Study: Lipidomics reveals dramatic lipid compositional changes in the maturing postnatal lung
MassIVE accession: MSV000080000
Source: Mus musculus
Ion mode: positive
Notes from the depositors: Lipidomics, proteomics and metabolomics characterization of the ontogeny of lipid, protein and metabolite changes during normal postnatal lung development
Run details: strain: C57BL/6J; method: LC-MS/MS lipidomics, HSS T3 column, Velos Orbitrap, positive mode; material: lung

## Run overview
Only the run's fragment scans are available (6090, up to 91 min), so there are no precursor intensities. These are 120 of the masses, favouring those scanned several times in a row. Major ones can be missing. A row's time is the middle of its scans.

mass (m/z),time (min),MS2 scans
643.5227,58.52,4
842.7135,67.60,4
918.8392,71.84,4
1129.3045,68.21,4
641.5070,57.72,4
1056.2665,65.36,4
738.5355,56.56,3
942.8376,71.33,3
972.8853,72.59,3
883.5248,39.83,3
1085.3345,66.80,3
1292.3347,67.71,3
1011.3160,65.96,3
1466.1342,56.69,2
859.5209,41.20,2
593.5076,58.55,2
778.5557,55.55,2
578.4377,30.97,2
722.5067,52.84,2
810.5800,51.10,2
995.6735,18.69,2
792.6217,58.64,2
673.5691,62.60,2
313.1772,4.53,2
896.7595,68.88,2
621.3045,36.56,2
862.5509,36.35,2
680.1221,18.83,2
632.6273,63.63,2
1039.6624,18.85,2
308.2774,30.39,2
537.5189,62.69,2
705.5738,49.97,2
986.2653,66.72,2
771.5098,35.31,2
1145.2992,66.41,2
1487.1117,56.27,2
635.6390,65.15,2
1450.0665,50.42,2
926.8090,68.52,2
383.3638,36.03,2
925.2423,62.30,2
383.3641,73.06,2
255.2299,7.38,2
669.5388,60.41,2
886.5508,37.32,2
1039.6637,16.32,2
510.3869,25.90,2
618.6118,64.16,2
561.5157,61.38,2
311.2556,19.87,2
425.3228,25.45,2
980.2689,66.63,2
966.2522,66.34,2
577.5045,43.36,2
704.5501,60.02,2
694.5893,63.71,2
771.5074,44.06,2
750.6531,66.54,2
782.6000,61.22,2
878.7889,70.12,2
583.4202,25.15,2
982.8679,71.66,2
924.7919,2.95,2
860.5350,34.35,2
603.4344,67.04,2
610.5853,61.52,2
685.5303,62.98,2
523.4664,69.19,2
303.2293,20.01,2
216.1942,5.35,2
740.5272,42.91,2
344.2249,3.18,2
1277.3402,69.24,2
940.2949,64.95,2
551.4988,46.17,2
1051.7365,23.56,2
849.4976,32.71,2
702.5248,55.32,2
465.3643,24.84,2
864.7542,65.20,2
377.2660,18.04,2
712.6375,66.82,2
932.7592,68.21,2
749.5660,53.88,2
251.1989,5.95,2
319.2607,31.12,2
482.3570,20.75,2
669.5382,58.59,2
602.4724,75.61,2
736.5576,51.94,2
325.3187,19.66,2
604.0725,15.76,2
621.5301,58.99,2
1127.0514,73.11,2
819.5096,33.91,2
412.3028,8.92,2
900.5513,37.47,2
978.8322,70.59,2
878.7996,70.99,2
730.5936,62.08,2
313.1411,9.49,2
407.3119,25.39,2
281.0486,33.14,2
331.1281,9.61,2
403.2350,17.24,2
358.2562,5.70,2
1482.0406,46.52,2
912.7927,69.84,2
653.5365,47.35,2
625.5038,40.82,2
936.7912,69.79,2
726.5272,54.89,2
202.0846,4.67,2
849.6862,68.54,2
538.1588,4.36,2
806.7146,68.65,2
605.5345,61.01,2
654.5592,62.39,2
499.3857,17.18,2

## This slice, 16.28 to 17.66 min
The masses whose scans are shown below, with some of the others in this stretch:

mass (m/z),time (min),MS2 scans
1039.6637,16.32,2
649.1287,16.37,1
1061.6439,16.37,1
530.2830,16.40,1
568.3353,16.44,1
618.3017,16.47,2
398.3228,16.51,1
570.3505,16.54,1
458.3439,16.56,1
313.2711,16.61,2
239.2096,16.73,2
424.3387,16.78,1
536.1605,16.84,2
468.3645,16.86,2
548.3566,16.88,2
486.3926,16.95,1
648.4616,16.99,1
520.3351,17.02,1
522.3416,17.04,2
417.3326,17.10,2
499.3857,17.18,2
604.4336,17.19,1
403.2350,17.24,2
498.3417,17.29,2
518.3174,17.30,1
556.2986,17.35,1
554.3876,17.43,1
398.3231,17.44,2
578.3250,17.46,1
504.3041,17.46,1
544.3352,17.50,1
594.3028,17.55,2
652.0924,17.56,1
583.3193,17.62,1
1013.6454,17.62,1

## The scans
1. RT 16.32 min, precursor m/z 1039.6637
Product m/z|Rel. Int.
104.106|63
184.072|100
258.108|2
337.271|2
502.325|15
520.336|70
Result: Ion formula probably C52H101N2O14P2+. Likely class: Glycerophospholipids.
Peaks: 104.106 C5H14NO+ | 184.072 C5H15NO4P+ | 502.325 C26H49NO6P+

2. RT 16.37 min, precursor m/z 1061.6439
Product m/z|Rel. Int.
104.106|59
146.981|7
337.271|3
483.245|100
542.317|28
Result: Composition C52H100N2NaO14P2+; not identified further. Likely class: Glycerophospholipids.
Peaks: 104.106 C5H14NO+ | 146.981 C2H5NaO4P+

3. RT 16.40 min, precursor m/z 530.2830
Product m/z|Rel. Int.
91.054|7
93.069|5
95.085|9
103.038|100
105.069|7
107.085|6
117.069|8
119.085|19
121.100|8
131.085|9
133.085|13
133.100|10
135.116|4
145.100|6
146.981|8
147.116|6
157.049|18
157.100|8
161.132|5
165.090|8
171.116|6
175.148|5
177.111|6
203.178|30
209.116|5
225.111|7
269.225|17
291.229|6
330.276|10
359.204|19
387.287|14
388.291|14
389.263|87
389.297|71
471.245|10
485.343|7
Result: C26H45NO8P+; most likely C26H44NO8P as [M+H]+. No structure assigned. Likely class: Glycerophospholipids.
Ranked candidates for C26H44NO8P [M+H]+: CCCCCC=CCC=CCC=CCC=CCCCC(=O)OCC(COP(=O)(O)OCCN)OC=O (in silico) 0.07 | CCCCCC=CCC=CCC=CCC=CCCCC(=O)OC(COC=O)COP(=O)(O)OCCN (in silico) 0.06 | not listed 0.87
Peaks: 91.054 C7H7+ | 93.069 C7H9+ | 95.085 C7H11+ | 103.038 C4H7O3+ | 105.069 C8H9+ | 107.085 C8H11+ | 117.069 C9H9+ | 119.085 C9H11+ | 121.100 C9H13+ | 131.085 C10H11+ | 133.085 C6H13O3+ | 133.100 C10H13+ | 135.116 C10H15+ | 145.100 C11H13+ | 147.116 C11H15+ | 157.049 C7H9O4+ | 157.100 C12H13+ | 161.132 C12H17+ | 165.090 C10H13O2+ | 171.116 C13H15+ | 177.111 C8H17O4+ | 203.178 C15H23+ | 209.116 C12H17O3+ | 225.111 C12H17O4+ | 269.225 C20H29+ | 291.229 C19H31O2+ | 330.276 C22H36NO+ | 387.287 C25H39O3+

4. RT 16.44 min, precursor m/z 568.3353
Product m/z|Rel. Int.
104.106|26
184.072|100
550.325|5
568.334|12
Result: Lipid: LPC 22:6 (C30H50NO7P, [M+H]+).
Peaks: 104.106 C5H14NO+ | 184.072 C5H15NO4P+ | 550.325 C30H49NO6P+ loss of H2O | 568.334 precursor

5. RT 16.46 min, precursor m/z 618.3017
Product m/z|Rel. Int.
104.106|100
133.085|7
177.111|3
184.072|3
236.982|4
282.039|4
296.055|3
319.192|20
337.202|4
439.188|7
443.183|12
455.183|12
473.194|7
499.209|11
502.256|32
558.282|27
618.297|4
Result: Precursor loses C2H4O2 to 558.282. Small ions: 133.085 C6H13O3+, 104.106 C5H14NO+. Often a marker: 104.106 (choline); isomers are possible. Formula: undetermined. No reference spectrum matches.

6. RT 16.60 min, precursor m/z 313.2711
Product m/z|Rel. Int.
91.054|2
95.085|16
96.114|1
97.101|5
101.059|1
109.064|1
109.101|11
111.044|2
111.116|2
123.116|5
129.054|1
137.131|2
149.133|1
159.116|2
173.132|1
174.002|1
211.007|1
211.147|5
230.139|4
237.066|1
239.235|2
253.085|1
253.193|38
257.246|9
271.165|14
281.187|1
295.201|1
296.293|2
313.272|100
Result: Ion formula probably C19H37O3+.

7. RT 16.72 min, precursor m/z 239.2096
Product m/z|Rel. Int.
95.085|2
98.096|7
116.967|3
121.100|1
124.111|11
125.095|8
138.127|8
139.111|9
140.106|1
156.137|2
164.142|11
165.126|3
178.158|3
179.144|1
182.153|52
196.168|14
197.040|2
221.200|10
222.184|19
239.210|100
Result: C14H27N2O+; most likely C14H26N2O as [M+H]+. No structure assigned.
Peaks: 98.096 C6H12N+ | 124.111 C8H14N+ | 125.095 C8H13O+ | 138.127 C9H16N+ | 139.111 C9H15O+ | 164.142 C11H18N+ loss of C3H9NO | 165.126 C11H17O+ loss of C3H10N2 | 178.158 C12H20N+ loss of C2H7NO | 182.153 C11H20NO+ loss of C3H7N | 196.168 C12H22NO+ loss of C2H5N | 221.200 C14H25N2+ loss of H2O | 222.184 C14H24NO+ loss of NH3 | 239.210 precursor

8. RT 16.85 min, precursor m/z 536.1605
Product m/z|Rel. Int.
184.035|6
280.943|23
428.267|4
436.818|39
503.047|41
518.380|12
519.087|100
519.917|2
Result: Reads as siloxane background ion. A better scan would help confirm this.

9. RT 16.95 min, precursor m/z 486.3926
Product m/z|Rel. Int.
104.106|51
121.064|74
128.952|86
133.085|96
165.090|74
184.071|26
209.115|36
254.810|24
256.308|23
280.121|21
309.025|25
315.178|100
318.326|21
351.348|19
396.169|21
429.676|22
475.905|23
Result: Small ions: 133.085 C6H13O3+, 121.064 C8H9O+, 104.106 C5H14NO+. Often a marker: 133.085 (polyethylene glycol unit), 104.106 (choline); isomers are possible. Formula: undetermined. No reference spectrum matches.

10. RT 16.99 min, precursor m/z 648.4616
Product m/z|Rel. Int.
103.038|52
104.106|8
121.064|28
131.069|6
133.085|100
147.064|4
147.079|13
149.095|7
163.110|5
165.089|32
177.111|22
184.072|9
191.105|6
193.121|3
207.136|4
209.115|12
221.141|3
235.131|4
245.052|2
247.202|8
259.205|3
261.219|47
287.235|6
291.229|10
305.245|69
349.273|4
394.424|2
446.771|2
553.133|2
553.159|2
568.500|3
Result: Tentative formulas, best first: C34H66NO10+ 0.66. If C34H66NO10+: assigned product ions: 305.245 C20H33O2+, 291.229 C19H31O2+, 287.235 C20H31O+, 261.219 C18H29O+, 209.115 C12H17O3+, 207.136 C13H19O2+, 191.105 C12H15O2+, 165.089 C10H13O2+, 163.110 C11H15O+, 149.095 C10H13O+, 147.079 C10H11O+, 147.064 C6H11O4+, 131.069 C6H11O3+, 121.064 C8H9O+, 103.038 C4H7O3+. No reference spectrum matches.

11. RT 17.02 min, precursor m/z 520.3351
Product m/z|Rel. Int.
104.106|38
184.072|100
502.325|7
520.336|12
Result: Level 3: LPC 18:2 | C26H50NO7P | [M+H]+. The chain is known only by its carbons and double bonds.
Peaks: 104.106 C5H14NO+ | 184.072 C5H15NO4P+ | 502.325 C26H49NO6P+ loss of H2O | 520.336 precursor

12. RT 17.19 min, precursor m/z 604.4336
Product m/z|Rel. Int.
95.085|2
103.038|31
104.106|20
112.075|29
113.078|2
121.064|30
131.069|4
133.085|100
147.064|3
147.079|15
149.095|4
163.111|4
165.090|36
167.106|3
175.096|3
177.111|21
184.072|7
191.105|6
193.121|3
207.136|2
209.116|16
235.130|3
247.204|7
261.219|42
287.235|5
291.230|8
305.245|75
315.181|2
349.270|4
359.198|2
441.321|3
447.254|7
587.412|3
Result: Composition C32H62NO9+; not identified further.
Peaks: 103.038 C4H7O3+ | 121.064 C8H9O+ | 131.069 C6H11O3+ | 147.079 C10H11O+ | 163.111 C11H15O+ | 165.090 C10H13O2+ | 191.105 C12H15O2+ | 209.116 C12H17O3+ | 247.204 C17H27O+ | 261.219 C18H29O+ | 287.235 C20H31O+ | 291.230 C19H31O2+ | 305.245 C20H33O2+ | 447.254 C22H39O9+

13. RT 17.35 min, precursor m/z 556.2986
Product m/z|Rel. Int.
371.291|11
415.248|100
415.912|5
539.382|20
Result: Composition C28H47NO8P+; not identified further. A better scan would help confirm this.

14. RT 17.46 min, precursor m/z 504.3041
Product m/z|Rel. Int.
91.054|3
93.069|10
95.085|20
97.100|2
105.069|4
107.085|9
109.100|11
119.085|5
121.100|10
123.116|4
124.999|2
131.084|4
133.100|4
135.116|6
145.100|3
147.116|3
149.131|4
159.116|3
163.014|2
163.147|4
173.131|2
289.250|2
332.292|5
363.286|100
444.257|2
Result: LPE 20:3, C25H46NO7P, [M+H]+; lysophosphatidylethanolamine by its class-specific fragments.
Peaks: 93.069 C7H9+ | 95.085 C7H11+ | 105.069 C8H9+ | 107.085 C8H11+ | 109.100 C8H13+ | 119.085 C9H11+ | 121.100 C9H13+ | 123.116 C9H15+ | 135.116 C10H15+ | 163.147 C12H19+ | 332.292 C22H38NO+ | 363.286 C23H39O3+

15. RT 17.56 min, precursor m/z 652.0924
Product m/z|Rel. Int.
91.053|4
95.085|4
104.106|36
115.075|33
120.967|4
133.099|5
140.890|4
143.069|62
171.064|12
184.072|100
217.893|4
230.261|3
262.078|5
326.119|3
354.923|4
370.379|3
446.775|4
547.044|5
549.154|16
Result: Small ions: 143.069 C7H11O3+, 115.075 C6H11O2+, 104.106 C5H14NO+. Often a marker: 104.106 (choline); isomers are possible. Formula: undetermined. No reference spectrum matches.

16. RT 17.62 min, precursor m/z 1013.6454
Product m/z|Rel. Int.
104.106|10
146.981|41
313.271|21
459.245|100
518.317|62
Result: Composition C48H100N2NaO14P2+; not identified further. Likely class: Glycerophospholipids.
Peaks: 104.106 C5H14NO+ | 146.981 C2H5NaO4P+ | 518.317 C24H50NNaO7P+

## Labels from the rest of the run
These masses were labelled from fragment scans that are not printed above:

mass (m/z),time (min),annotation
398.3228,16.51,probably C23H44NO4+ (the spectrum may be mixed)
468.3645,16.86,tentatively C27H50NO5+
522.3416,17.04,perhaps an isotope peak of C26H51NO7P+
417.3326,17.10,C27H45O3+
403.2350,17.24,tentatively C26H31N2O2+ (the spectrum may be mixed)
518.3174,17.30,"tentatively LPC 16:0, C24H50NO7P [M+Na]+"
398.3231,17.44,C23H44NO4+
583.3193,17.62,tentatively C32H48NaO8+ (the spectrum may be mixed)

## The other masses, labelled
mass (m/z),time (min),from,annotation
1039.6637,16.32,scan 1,tentatively C52H101N2O14P2+
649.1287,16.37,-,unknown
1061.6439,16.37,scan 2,C52H100N2NaO14P2+
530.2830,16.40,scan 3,probably C26H44NO8P [M+H]+
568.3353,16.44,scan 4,"LPC 22:6, C30H50NO7P [M+H]+"
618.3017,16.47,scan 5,unknown
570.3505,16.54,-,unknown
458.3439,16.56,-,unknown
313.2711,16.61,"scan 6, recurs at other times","tentatively C19H37O3+ (perhaps background, or a peak's tail)"
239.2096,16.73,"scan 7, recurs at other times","probably C14H26N2O [M+H]+ (perhaps background, or a peak's tail)"
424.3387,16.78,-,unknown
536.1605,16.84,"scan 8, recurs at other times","probably a siloxane background ion (perhaps background, or a peak's tail)"
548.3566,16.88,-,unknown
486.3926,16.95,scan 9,unknown
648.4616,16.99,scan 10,unknown
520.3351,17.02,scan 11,"LPC 18:2, C26H50NO7P [M+H]+"
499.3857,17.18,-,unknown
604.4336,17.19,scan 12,C32H62NO9+
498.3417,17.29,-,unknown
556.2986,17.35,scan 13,probably C28H47NO8P+
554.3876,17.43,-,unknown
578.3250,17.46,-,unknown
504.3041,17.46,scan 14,"LPE 20:3, C25H46NO7P [M+H]+"
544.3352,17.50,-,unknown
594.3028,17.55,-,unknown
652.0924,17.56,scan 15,unknown
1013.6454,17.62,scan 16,C48H100N2NaO14P2+